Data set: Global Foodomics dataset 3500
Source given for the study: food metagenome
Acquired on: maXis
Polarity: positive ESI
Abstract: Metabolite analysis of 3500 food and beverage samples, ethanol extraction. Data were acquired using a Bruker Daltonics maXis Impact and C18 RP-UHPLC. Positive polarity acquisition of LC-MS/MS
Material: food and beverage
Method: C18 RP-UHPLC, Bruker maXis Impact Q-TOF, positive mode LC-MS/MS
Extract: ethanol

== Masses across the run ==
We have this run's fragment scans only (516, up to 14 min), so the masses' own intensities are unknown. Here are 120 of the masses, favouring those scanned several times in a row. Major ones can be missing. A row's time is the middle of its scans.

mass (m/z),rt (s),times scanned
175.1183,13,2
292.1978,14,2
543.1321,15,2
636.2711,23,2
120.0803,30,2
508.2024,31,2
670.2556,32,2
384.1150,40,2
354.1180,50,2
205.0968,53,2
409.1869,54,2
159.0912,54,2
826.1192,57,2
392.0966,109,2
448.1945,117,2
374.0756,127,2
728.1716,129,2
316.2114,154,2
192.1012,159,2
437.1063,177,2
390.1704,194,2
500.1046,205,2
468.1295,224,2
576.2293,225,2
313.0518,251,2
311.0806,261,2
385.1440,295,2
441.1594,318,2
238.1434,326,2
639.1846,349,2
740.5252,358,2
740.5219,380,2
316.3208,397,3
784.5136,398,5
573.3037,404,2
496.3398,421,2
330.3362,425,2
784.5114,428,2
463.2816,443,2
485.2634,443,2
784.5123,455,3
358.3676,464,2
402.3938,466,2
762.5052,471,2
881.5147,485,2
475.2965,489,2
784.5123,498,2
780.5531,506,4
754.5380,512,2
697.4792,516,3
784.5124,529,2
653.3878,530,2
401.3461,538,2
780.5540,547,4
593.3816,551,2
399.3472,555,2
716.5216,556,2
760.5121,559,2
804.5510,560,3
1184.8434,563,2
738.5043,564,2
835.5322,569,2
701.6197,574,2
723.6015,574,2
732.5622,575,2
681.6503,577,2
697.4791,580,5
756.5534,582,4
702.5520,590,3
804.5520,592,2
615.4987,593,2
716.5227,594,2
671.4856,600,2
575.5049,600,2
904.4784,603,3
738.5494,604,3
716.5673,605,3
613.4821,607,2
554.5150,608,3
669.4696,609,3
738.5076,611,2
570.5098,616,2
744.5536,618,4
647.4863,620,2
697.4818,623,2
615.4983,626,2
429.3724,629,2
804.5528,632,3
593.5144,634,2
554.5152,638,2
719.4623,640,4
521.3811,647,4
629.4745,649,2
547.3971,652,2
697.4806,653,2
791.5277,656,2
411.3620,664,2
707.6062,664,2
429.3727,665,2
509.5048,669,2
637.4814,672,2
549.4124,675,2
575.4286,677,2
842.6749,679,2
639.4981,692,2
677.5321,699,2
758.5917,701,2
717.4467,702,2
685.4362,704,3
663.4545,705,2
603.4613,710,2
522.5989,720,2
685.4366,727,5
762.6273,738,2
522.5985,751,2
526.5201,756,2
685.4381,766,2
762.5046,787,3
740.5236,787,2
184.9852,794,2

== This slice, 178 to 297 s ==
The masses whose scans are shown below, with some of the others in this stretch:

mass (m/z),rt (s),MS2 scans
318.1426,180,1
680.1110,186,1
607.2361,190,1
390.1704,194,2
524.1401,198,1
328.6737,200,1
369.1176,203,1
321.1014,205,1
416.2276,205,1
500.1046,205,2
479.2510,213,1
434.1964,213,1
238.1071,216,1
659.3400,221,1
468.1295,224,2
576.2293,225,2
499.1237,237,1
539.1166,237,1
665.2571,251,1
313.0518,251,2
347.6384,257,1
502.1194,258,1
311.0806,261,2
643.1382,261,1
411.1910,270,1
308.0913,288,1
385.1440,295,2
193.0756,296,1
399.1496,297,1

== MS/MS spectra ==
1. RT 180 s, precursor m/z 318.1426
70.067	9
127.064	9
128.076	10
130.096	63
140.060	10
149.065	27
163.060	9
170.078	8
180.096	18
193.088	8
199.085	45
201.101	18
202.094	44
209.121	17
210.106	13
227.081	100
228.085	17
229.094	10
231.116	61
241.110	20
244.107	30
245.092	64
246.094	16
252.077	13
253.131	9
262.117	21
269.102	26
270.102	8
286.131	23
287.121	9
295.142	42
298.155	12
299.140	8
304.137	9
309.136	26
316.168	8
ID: Ion C14H21N3NaO4+, likely [M+Na]+ of C14H21N3O4; structure open. This ion alone may not settle the call.
Fragment ions:
262.117: C13H16N3O3+
245.092: C13H13N2O3+
244.107: C13H14N3O2+
229.094: C11H14N2NaO2+ loss of C3H7NO2
227.081: C13H11N2O2+
202.094: C9H13N3NaO+ loss of C5H8O3
201.101: C12H13N2O+
199.085: C10H12N2NaO+ loss of C4H9NO3
170.078: C6H13NNaO3+ loss of C8H8N2O
130.096: C5H12N3O+ loss of C9H9NaO3

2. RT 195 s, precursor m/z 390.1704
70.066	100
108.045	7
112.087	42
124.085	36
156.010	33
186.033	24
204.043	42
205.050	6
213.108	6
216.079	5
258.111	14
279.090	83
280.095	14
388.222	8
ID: By mass alone: 112.087 C5H10N3+, 108.045 C6H6NO+.

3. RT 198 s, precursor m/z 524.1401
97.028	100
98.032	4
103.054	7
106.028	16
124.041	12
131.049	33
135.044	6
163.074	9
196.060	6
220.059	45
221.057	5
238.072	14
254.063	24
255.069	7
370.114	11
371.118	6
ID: Ion C23H26NO13+, likely [M+H]+ of C23H25NO13; structure open.
Fragment ions:
220.059: C11H10NO4+
196.060: C9H10NO4+
135.044: C8H7O2+
131.049: C9H7O+
106.028: C6H4NO+
103.054: C8H7+
97.028: C5H5O2+
Possible structures for C23H25NO13 [M+H]+ (probability):
O=C(OCC1(O)COC(OC2C(Oc3ccc(O)c(C(=O)O)c3)OCC(O)C2O)C1O)c1cccnc1 (in silico) (19%)
other (81%)

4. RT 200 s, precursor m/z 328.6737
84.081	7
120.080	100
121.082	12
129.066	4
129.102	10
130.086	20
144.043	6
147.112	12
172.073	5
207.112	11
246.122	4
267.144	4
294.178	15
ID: By mass alone: 120.080 C8H10N+, 84.081 C5H10N+.

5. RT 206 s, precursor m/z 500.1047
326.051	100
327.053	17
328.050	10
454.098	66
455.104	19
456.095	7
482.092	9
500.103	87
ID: The ion is best explained as C20H13F3N9O4+.
Fragment ions:
500.103: C20H13F3N9O4+ (precursor)
482.092: C20H11F3N9O3+ loss of H2O
456.095: C18H12F2N9O4+ loss of C2HF
455.104: C19H12F3N9O2+•
454.098: C19H11F3N9O2+ loss of CH2O2

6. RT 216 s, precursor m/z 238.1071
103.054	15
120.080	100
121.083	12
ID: C12H15NO4, seen as [M+H]+; assigned to N-lactoyl-phenylalanine, CC(O)C(=O)NC(Cc1ccccc1)C(=O)O. Class: Carboxylic acids and derivatives.
Fragment ions:
120.080: C8H10N+ phenylalanine immonium
103.054: C8H7+ loss of C4H9NO4
Possible structures for C12H15NO4 [M+H]+ (probability):
N-lactoyl-phenylalanine, CC(O)C(=O)NC(Cc1ccccc1)C(=O)O (93%)
other (7%)

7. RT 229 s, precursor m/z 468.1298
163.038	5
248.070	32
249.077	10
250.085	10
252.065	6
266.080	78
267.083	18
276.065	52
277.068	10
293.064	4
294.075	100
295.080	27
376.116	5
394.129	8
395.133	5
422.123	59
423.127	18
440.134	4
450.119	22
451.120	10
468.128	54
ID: Precursor loses H2O to 450.119, CH2O2 to 422.123.

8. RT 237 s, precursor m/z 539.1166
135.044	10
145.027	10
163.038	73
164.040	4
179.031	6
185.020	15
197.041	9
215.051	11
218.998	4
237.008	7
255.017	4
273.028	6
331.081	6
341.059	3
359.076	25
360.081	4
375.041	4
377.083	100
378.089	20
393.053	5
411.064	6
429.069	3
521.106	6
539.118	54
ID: [M+Na]+ of C25H24O12. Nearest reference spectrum 3,4-di-O-caffeoylquinic acid, O=C(C=Cc1ccc(O)c(O)c1)OC1CC(O)(C(=O)O)CC(O)C1OC(=O)C=Cc1ccc(O)c(O)c1; the fit is partial, so an isomer is as likely. Ambiguous: Isochlorogenic acid A (O=C(C=Cc1ccc(O)c(O)c1)OC1CC(O)(C(=O)O)CC(OC(=O)C=Cc2ccc(O)c(O)c2)C1O) fits too.
Fragment ions:
539.118: C25H24NaO12+ (precursor)
521.106: C25H22NaO11+ loss of H2O
377.083: C16H18NaO9+ loss of C9H6O3
359.076: C18H15O8+ loss of C7H9NaO4
331.081: C17H15O7+
215.051: C7H12NaO6+
197.041: C7H10NaO5+
185.020: C9H6NaO3+
179.031: C7H8NaO4+
163.038: C9H7O3+
145.027: C9H5O2+
135.044: C8H7O2+

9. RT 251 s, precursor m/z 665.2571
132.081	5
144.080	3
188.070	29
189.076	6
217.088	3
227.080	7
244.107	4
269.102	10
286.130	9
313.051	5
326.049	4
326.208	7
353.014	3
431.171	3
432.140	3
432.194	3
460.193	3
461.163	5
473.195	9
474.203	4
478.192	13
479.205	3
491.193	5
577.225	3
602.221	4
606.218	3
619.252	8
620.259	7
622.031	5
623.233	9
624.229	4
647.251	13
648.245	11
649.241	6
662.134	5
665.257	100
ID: By mass alone: 144.080 C10H10N+, 132.081 C9H10N+.

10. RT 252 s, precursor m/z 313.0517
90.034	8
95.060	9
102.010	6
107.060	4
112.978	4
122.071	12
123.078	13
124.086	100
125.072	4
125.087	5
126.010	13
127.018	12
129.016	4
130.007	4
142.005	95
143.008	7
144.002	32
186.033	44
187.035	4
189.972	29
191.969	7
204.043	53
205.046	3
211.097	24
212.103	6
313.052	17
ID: [M+H]+ of C12H13ClN4O2S; best candidate, uncertain: Cc1cc(C)nc(NS(=O)(=O)c2ccc(N)c(Cl)c2)n1.
Fragment ions:
313.052: C12H14ClN4O2S+ (precursor)
211.097: C12H11N4+
204.043: C11H9ClN2+•
189.972: C6H5ClNO2S+ loss of C6H9N3
186.033: C6H8N3O2S+ loss of C6H6ClN
142.005: C6H5ClNO+ loss of C6H9N3OS
126.010: C6H5ClN+ loss of C6H9N3O2S
124.086: C6H10N3+ loss of C6H4ClNO2S
123.078: C6H9N3+•
122.071: C6H8N3+ loss of C6H6ClNO2S
102.010: C4H5ClN+
95.060: C5H7N2+
90.034: C6H4N+
Possible structures for C12H13ClN4O2S [M+H]+ (probability):
Cc1cc(C)nc(NS(=O)(=O)c2ccc(N)c(Cl)c2)n1 (65%)
Cc1cc(C)nc(NS(=O)(=O)c2ccc(N)cc2Cl)n1 (5%)
other (30%)

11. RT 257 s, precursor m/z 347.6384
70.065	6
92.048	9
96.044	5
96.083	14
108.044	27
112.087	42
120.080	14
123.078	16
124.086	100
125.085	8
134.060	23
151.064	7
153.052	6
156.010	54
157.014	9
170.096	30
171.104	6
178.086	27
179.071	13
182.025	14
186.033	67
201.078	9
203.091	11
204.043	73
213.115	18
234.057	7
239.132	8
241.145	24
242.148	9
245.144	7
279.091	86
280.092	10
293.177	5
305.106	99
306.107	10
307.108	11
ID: By mass alone: 124.086 C6H10N3+, 120.080 C8H10N+, 70.065 C4H8N+.

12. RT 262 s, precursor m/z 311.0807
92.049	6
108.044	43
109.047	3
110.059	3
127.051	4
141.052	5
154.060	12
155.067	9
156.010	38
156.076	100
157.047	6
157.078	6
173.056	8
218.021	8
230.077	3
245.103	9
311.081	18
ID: [M+H]+ of C12H14N4O4S, probably Sulfadimethoxine, COc1cc(NS(=O)(=O)c2ccc(N)cc2)nc(OC)n1.
Fragment ions:
311.081: C12H15N4O4S+ (precursor)
245.103: C12H13N4O2+ loss of H2O2S
173.056: C6H9N2O4+ loss of C6H6N2S
156.076: C6H10N3O2+ (*Nc1cc(OC)nc(OC)n1)
156.010: C6H6NO2S+ (*S(=O)(=O)c1ccc(N)cc1)
154.060: C6H8N3O2+ (*Nc1cc(OC)nc(OC)n1)
127.051: C5H7N2O2+ loss of C7H8N2O2S
108.044: C6H6NO+
92.049: C6H6N+ (*c1ccc(N)cc1)
Possible structures for C12H14N4O4S [M+H]+ (probability):
Sulfadimethoxine, COc1cc(NS(=O)(=O)c2ccc(N)cc2)nc(OC)n1 (78%)
sulphamoprine, COc1cc(OC)nc(NS(=O)(=O)c2ccc(N)cc2)n1 (9%)
Sulfadoxine, COc1ncnc(NS(=O)(=O)c2ccc(N)cc2)c1OC (5%)
other (8%)

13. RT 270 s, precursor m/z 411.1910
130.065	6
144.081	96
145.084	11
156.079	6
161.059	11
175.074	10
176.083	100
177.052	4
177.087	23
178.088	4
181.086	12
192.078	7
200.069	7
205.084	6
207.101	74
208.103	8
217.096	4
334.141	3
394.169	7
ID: Composition C23H27N2O5+; not identified further.
Fragment ions:
217.096: C12H13N2O2+ loss of C11H14O3
207.101: C12H15O3+
200.069: C12H10NO2+
181.086: C10H13O3+
176.083: C11H12O2+•
175.074: C11H11O2+
161.059: C10H9O2+
144.081: C10H10N+
130.065: C9H8N+

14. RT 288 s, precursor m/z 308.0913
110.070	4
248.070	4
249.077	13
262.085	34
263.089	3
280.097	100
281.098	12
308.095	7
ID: Composition C18H14NO4+; not identified further.
Fragment ions:
280.097: C17H14NO3+ loss of CO
262.085: C17H12NO2+ loss of CH2O2
249.077: C16H11NO2+•
248.070: C16H10NO2+ loss of C2H4O2

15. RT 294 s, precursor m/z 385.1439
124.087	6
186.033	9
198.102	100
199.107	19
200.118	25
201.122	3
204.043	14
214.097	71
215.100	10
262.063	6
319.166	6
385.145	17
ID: Ion C18H21N6O2S+, likely [M+H]+ of C18H20N6O2S; structure open. Class: Benzene and substituted derivatives.
Fragment ions:
385.145: C18H21N6O2S+ (precursor)
319.166: C18H19N6+ loss of H2O2S
262.063: C12H12N3O2S+ loss of C6H9N3
214.097: C12H12N3O+ loss of C6H9N3OS
200.118: C12H14N3+ loss of C6H7N3O2S
124.087: C6H10N3+
Possible structures for C18H20N6O2S [M+H]+ (probability):
Cc1cc(C)nc(Nc2ccc(S(=O)(=O)Nc3nc(C)cc(C)n3)cc2)n1 (in silico) (23%)
other (77%)

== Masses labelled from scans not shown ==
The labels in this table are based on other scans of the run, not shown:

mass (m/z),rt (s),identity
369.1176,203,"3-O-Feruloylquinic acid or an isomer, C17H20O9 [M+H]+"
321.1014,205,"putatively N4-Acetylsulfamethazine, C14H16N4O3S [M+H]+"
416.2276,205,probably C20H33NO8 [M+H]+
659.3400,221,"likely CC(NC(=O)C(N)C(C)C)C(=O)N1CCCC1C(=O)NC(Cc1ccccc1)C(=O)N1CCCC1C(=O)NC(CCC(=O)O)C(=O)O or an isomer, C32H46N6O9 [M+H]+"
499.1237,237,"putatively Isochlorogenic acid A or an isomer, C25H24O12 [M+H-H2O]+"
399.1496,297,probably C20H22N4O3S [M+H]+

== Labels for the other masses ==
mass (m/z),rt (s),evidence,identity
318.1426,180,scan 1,probably C14H21N3O4 [M+Na]+
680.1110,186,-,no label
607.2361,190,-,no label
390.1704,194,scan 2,no label
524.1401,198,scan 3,probably C23H25NO13 [M+H]+
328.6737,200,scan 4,no label
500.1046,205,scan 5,C20H13F3N9O4+
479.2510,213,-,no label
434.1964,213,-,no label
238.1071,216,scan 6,"N-lactoyl-phenylalanine, C12H15NO4 [M+H]+"
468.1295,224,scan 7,no label
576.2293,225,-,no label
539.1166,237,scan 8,"tentatively 3,4-di-O-caffeoylquinic acid or an isomer, C25H24O12 [M+Na]+"
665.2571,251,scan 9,no label
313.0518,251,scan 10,"tentatively Cc1cc(C)nc(NS(=O)(=O)c2ccc(N)c(Cl)c2)n1, C12H13ClN4O2S [M+H]+, often an added standard"
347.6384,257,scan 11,no label
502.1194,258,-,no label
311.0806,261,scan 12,"likely Sulfadimethoxine, C12H14N4O4S [M+H]+, often an added standard"
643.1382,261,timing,"probably [2M+Na]+ of the molecule that gives 311.0806 (likely Sulfadimethoxine), often an added standard"
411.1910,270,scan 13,C23H27N2O5+
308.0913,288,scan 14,C18H14NO4+
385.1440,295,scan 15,probably C18H20N6O2S [M+H]+
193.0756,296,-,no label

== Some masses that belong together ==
- At 261 s, 2 masses probably come from one molecule, likely Sulfadimethoxine (C12H14N4O4S), often an added standard: 311.0806 [M+H]+ and 643.1382 [2M+Na]+.